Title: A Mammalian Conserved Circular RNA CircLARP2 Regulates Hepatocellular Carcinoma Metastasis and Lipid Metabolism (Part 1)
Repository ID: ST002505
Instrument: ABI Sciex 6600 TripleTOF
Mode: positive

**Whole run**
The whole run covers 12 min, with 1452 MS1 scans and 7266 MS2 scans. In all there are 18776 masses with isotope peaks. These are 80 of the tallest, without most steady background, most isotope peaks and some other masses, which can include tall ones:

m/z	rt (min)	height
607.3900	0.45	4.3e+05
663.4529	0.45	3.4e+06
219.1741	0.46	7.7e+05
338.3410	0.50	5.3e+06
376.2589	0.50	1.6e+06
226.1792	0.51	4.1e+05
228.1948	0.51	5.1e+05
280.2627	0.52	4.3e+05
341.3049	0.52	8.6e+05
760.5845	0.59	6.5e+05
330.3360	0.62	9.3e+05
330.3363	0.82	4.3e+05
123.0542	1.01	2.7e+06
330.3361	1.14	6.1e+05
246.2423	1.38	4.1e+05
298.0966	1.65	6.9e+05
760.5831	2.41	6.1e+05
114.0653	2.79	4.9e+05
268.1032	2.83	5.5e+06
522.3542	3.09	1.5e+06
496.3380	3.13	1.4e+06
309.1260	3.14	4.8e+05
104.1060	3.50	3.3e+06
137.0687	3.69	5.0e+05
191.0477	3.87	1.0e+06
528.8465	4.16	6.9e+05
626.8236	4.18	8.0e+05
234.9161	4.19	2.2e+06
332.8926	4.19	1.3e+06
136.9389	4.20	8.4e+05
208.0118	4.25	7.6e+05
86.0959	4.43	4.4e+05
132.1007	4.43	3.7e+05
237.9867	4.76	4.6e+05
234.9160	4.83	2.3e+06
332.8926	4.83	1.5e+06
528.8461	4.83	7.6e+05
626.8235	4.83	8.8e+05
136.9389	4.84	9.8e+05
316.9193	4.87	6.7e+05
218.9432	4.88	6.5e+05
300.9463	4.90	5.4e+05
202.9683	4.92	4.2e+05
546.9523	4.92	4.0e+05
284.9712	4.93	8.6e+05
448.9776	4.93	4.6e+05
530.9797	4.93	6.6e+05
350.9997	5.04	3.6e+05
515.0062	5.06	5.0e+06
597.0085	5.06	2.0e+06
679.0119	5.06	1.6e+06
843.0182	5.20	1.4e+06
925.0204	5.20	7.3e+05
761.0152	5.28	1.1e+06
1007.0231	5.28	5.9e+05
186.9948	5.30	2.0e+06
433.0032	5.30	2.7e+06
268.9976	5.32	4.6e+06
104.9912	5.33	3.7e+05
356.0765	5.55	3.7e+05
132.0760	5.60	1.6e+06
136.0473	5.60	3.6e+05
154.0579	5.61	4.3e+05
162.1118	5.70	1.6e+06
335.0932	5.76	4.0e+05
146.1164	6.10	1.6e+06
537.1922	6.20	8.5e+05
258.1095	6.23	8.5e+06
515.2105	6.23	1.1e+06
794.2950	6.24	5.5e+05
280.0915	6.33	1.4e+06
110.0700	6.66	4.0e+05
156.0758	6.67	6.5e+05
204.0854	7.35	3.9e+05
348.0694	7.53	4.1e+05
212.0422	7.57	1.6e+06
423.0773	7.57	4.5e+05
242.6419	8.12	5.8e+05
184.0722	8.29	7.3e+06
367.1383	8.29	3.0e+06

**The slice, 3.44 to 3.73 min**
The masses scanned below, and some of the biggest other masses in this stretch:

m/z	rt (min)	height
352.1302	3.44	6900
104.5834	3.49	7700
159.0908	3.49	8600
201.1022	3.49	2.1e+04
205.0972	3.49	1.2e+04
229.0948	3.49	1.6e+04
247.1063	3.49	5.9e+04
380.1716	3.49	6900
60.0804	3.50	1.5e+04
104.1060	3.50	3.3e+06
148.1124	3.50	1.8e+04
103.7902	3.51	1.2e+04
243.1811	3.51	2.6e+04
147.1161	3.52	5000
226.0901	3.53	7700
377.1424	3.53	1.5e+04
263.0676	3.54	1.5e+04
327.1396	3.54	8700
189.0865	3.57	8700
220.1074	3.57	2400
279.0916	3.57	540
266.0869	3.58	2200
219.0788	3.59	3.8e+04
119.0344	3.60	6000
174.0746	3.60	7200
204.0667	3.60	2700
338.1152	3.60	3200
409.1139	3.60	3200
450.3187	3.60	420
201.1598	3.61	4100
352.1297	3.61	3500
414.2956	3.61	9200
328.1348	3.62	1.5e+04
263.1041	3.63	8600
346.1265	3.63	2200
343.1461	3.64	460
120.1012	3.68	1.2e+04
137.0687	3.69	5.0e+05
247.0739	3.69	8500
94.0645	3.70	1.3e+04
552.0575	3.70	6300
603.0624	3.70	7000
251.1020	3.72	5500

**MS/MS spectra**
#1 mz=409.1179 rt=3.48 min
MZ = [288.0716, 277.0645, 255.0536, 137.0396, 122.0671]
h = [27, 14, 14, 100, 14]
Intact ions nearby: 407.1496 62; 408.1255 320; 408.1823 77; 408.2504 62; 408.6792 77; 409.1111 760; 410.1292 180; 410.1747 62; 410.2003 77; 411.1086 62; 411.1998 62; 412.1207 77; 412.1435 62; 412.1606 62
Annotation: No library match. Formula candidates: C17H21N4O6S+ 0.12.

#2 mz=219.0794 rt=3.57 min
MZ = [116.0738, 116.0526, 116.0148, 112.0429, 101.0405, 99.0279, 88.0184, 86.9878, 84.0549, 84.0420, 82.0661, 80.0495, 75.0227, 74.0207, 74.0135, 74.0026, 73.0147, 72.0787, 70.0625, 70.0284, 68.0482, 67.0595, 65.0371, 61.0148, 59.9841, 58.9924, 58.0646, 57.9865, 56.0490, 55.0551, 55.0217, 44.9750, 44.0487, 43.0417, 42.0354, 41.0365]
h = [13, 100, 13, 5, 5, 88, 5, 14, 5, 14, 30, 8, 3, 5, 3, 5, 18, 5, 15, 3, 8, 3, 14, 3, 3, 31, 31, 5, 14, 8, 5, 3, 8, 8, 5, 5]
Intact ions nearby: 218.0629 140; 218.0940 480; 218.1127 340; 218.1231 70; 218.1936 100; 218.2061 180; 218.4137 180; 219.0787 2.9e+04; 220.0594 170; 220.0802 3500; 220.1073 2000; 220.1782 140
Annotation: Likely formula C8H14N2O3S ([M+H]+, ion C8H15N2O3S+). Confidence 0.98. Class: Carboxylic acids and derivatives.
Assigned peaks:
44.0487 C2H6N+ loss of C6H9NO3S
55.0551 C4H7+ loss of C4H8N2O3S
56.0490 C3H6N+ loss of C5H9NO3S
58.0646 C3H8N+ loss of C5H7NO3S
65.0371 C5H5+ loss of C3H10N2O3S
68.0482 C4H6N+ loss of C4H9NO3S
80.0495 C5H6N+ loss of C3H9NO3S
82.0661 C5H8N+ loss of C3H7NO3S
101.0405 C5H9S+ loss of C3H6N2O3
116.0526 C5H10NS+ loss of C3H5NO3
Candidates for C8H14N2O3S [M+H]+, with the chance of each:
CC1(C)NC(C(=O)NCC(=O)O)CS1 (in silico): 11%
CCC1NC(C(=O)NCC(=O)O)CS1 (in silico): 6%
C=CCSCC(N)C(=O)NCC(=O)O (in silico): 3%
something else: 80%

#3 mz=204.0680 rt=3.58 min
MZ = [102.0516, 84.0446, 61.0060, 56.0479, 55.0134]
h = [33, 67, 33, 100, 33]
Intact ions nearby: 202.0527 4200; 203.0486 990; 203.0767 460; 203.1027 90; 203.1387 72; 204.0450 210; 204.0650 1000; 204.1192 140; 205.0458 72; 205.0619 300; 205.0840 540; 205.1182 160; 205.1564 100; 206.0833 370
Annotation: The ion is C8H14NO3S+. This ion alone may not settle the call. Confidence 0.92.
Assigned peaks:
56.0479 C3H6N+ loss of C5H8O3S
84.0446 C4H6NO+ loss of C4H8O2S

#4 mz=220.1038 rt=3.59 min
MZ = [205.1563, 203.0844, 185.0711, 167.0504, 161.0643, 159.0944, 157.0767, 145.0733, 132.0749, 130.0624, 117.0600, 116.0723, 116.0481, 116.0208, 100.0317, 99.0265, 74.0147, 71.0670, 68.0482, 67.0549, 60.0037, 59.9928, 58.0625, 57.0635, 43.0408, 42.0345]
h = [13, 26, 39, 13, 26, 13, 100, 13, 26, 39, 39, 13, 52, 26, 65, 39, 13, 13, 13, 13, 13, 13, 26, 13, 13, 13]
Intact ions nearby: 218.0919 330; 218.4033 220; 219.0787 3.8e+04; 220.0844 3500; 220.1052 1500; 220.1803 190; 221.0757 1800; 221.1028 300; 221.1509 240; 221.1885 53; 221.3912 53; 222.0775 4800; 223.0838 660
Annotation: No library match. No confident formula. The spectrum may be mixed.

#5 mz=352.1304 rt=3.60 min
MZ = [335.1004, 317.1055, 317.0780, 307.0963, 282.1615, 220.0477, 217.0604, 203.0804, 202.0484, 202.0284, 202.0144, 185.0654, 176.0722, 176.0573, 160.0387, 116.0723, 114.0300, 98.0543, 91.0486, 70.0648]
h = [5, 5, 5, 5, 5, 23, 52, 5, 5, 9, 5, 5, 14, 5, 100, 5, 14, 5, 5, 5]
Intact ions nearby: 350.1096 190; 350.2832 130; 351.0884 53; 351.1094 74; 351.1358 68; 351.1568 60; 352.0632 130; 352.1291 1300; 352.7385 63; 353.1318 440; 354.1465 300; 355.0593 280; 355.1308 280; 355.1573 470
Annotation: The ion is C16H22N3O4S+. Confidence 1.00.
Assigned peaks:
70.0648 C4H8N+
114.0300 C3H4N3O2+
160.0387 C9H6NO2+ loss of C7H16N2O2S
176.0722 C7H14NO2S+ loss of C9H8N2O2
202.0284 C6H8N3O3S+ loss of C10H14O
202.0484 C11H8NO3+ loss of C5H14N2OS
203.0804 C11H11N2O2+ loss of C5H11NO2S
217.0604 C11H9N2O3+ loss of C5H13NOS

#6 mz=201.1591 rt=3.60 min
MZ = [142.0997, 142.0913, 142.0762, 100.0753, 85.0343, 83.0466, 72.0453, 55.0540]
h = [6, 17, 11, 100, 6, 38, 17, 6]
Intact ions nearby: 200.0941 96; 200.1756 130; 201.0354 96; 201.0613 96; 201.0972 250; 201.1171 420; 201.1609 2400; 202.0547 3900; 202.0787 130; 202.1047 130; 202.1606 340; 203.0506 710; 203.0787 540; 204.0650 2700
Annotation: The ion is C10H21N2O2+. Confidence 1.00.
Assigned peaks:
55.0540 C4H7+ loss of C6H14N2O2
72.0453 C3H6NO+ loss of C7H15NO
100.0753 C5H10NO+ loss of C5H11NO
Candidates for C10H21N2O2 [M]+, with the chance of each:
CC(=O)CC(C[N+](C)(C)C)NC(C)=O (in silico): 13%
CC(=O)NC(=O)CCCC[N+](C)(C)C (in silico): 3%
something else: 84%

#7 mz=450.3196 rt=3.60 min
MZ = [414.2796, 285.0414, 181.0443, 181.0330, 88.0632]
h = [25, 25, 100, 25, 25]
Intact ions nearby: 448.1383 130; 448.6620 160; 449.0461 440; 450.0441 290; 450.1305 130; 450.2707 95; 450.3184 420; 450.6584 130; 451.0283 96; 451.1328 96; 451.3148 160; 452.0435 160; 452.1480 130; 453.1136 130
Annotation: Best ion formula, uncertain: C26H44NO5+. This ion alone may not settle the call. Much of the strong signal is not assigned to this ion. The spectrum may be mixed.

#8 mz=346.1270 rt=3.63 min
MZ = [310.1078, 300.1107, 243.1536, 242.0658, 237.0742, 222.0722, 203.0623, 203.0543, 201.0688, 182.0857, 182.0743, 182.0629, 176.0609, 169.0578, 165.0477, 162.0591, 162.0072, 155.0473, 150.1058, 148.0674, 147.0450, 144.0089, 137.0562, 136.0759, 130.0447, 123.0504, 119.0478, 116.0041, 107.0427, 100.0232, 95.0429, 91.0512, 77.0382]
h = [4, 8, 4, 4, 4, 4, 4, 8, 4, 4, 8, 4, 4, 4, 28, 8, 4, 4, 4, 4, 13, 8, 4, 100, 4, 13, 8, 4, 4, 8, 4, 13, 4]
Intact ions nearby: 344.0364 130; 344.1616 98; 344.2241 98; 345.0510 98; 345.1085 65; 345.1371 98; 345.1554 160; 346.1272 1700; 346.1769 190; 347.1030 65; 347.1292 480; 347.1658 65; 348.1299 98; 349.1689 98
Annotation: Likely formula C18H19NO6 ([M+H]+, ion C18H20NO6+). A better scan would help confirm this. Confidence 0.75.
Assigned peaks:
77.0382 C6H5+
119.0478 C8H7O+
136.0759 C8H10NO+
147.0450 C9H7O2+ loss of C9H13NO4
201.0688 C16H9+
203.0543 C8H11O6+ loss of C10H9N
237.0742 C12H13O5+ loss of C6H7NO
242.0658 C10H12NO6+ loss of C8H8
310.1078 C18H16NO4+ loss of 2 H2O

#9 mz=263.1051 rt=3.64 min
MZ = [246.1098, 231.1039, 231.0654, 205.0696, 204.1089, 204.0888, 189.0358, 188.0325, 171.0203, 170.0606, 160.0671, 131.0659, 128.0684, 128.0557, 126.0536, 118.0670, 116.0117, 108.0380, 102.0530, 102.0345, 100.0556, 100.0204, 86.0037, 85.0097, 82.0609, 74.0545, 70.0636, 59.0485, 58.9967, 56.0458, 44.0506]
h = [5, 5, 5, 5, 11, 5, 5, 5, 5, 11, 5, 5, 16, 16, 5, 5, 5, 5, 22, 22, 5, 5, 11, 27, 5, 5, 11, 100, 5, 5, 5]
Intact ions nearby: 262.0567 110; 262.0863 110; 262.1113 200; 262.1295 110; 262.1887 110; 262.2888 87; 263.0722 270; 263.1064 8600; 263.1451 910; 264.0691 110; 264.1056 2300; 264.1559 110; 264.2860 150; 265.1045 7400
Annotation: The ion is C10H19N2O4S+. This ion alone may not settle the call. Confidence 0.92.
Assigned peaks:
44.0506 C2H6N+
59.0485 C3H7O+
70.0636 C4H8N+ loss of C6H11NO4S
85.0097 C4H5S+ loss of C6H14N2O4
100.0204 C4H6NS+ loss of C6H13NO4
102.0345 C7H4N+
118.0670 C5H12NS+ loss of C5H7NO4
126.0536 C6H8NO2+ loss of C4H11NO2S

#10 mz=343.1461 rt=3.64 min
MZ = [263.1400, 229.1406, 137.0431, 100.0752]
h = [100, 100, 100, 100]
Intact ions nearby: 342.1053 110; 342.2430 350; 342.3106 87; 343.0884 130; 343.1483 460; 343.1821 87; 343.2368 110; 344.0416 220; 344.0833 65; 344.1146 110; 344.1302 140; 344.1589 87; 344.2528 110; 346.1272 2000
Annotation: Best ion formula, uncertain: C13H24N2NaO7+. This ion alone may not settle the call. Confidence 0.71. The spectrum may be mixed.
Assigned peaks:
100.0752 C5H10NO+
137.0431 C4H9O5+
229.1406 C10H22NaO4+ loss of C3H2N2O3

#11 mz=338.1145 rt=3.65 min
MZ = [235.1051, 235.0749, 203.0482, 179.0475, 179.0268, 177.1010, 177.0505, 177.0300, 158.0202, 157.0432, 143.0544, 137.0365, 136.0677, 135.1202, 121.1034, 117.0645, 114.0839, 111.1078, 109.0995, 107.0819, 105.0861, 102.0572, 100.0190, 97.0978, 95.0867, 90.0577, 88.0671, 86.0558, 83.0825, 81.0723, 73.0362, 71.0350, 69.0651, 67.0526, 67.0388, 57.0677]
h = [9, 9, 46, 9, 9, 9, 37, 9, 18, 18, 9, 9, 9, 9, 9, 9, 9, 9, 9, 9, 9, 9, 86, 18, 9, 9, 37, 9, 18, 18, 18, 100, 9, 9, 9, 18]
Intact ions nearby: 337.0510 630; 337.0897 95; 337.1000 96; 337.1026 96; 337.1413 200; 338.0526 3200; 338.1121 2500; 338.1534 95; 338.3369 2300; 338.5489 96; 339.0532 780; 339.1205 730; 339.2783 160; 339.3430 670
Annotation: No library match. No confident formula. Small ions: 117.0645 C4H9N2O2+, 95.0867 C7H11+. The spectrum may be mixed.

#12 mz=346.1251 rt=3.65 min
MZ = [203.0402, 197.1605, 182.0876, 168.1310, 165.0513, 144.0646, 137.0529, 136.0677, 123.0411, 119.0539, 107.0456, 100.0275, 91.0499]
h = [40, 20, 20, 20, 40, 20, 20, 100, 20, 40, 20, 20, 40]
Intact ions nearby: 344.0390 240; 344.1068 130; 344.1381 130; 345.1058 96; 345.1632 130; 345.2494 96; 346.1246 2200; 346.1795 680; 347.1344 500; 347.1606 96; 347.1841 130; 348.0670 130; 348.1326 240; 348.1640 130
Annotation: Best ion formula, uncertain: C18H20NO6+. A better scan would help confirm this. Much of the strong signal is not assigned to this ion.

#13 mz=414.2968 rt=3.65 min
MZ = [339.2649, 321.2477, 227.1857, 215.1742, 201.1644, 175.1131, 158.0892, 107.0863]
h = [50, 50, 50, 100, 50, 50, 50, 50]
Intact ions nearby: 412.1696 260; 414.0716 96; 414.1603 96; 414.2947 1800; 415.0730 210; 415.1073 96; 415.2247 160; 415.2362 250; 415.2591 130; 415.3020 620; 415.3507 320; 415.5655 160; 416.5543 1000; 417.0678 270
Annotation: Best ion formula, uncertain: C26H40NO3+. A better scan would help confirm this. Confidence 0.79.
Assigned peaks:
107.0863 C8H11+
175.1131 C12H15O+
201.1644 C15H21+
339.2649 C24H35O+ loss of C2H5NO2
Candidates for C26H41NO4 [M+H-H2O]+, with the chance of each:
CC(CCC(=O)NCC(=O)O)C1CCC2C3CC=C4CC(O)CCC4(C)C3CCC12C: 11%
something else: 89%

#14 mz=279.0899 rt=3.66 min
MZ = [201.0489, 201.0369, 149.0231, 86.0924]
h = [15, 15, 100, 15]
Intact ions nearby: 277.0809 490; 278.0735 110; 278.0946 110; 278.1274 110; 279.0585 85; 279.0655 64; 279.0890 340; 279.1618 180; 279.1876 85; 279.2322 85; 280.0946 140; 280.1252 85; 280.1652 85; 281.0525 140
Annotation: The ion is C18H16OP+. A better scan would help confirm this. Much of the strong signal is not assigned to this ion. The spectrum may be mixed.

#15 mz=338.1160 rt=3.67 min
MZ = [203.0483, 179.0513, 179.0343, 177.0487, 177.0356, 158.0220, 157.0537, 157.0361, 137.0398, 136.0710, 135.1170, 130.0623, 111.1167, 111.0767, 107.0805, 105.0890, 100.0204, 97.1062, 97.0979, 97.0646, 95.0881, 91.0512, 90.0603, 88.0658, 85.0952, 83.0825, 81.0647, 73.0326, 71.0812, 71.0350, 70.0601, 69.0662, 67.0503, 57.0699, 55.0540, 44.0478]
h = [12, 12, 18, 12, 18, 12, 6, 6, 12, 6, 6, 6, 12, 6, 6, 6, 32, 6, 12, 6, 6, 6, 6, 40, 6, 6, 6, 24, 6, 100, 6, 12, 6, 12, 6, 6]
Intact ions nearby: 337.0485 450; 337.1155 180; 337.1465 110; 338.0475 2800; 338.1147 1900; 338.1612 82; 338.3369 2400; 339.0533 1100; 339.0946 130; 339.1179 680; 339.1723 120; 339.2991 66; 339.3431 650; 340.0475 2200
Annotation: Best ion formula, uncertain: C15H20N3O4S+. This spectrum alone may not be enough to confirm it. Confidence 0.54. The spectrum may be mixed.
Assigned peaks:
55.0540 C4H7+
57.0699 C4H9+
91.0512 C2H7N2O2+
97.0646 C6H9O+
100.0204 C4H6NS+
107.0805 C3H11N2O2+
111.1167 C8H15+
135.1170 C10H15+
136.0710 C3H10N3O3+
177.0356 C10H9OS+ loss of C5H11N3O3
177.0487 C9H9N2S+ loss of C6H11NO4
179.0343 C9H7O4+ loss of C6H13N3S
179.0513 C10H11OS+ loss of C5H9N3O3
203.0483 C7H11N2O3S+ loss of C8H9NO
Candidates for C15H19N3O4S [M+H]+, with the chance of each:
DansylAla, CN(C)c1cccc2c(S(=O)(=O)NCC(N)C(=O)O)cccc12: 7%
CCOC(=O)NNS(=O)(=O)c1cccc2c(N(C)C)cccc12 (in silico): 6%
something else: 87%

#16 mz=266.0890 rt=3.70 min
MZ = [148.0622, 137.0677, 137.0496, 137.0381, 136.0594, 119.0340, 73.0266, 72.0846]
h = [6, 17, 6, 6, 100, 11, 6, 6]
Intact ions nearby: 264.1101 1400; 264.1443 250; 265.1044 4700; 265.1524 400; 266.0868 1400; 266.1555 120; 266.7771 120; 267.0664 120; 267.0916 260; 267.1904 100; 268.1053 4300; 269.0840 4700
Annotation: Likely formula C10H11N5O4 ([M+H]+, ion C10H12N5O4+).

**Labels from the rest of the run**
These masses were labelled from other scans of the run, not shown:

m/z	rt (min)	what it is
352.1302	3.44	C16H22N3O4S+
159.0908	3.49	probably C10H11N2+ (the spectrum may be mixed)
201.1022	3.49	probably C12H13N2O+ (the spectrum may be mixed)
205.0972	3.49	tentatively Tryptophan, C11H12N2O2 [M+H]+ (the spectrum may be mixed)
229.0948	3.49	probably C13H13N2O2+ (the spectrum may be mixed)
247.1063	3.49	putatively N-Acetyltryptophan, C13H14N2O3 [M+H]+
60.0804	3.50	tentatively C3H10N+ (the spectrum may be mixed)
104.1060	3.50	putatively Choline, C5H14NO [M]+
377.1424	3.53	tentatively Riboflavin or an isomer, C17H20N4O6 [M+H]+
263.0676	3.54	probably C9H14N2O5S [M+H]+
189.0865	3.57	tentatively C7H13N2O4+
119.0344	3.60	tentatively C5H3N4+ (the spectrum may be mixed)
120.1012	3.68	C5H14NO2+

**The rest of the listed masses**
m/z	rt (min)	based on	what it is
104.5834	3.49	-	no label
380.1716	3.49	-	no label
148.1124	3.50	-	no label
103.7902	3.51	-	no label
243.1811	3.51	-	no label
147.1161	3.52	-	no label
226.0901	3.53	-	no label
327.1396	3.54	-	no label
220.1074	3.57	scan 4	no label
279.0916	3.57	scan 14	probably C18H16OP+ (the spectrum may be mixed)
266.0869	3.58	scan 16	probably C10H11N5O4 [M+H]+
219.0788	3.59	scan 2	probably C8H14N2O3S [M+H]+
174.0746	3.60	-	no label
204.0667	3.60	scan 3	probably C8H14NO3S+
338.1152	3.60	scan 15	tentatively C15H20N3O4S+ (the spectrum may be mixed)
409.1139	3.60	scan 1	no label
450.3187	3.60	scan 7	tentatively C26H44NO5+ (the spectrum may be mixed)
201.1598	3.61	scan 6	C10H21N2O2+
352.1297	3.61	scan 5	C16H22N3O4S+
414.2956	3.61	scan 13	tentatively C26H40NO3+
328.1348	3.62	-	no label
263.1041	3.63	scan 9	probably C10H19N2O4S+
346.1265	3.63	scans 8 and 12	probably C18H19NO6 [M+H]+
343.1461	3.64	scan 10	tentatively C13H24N2NaO7+ (the spectrum may be mixed)
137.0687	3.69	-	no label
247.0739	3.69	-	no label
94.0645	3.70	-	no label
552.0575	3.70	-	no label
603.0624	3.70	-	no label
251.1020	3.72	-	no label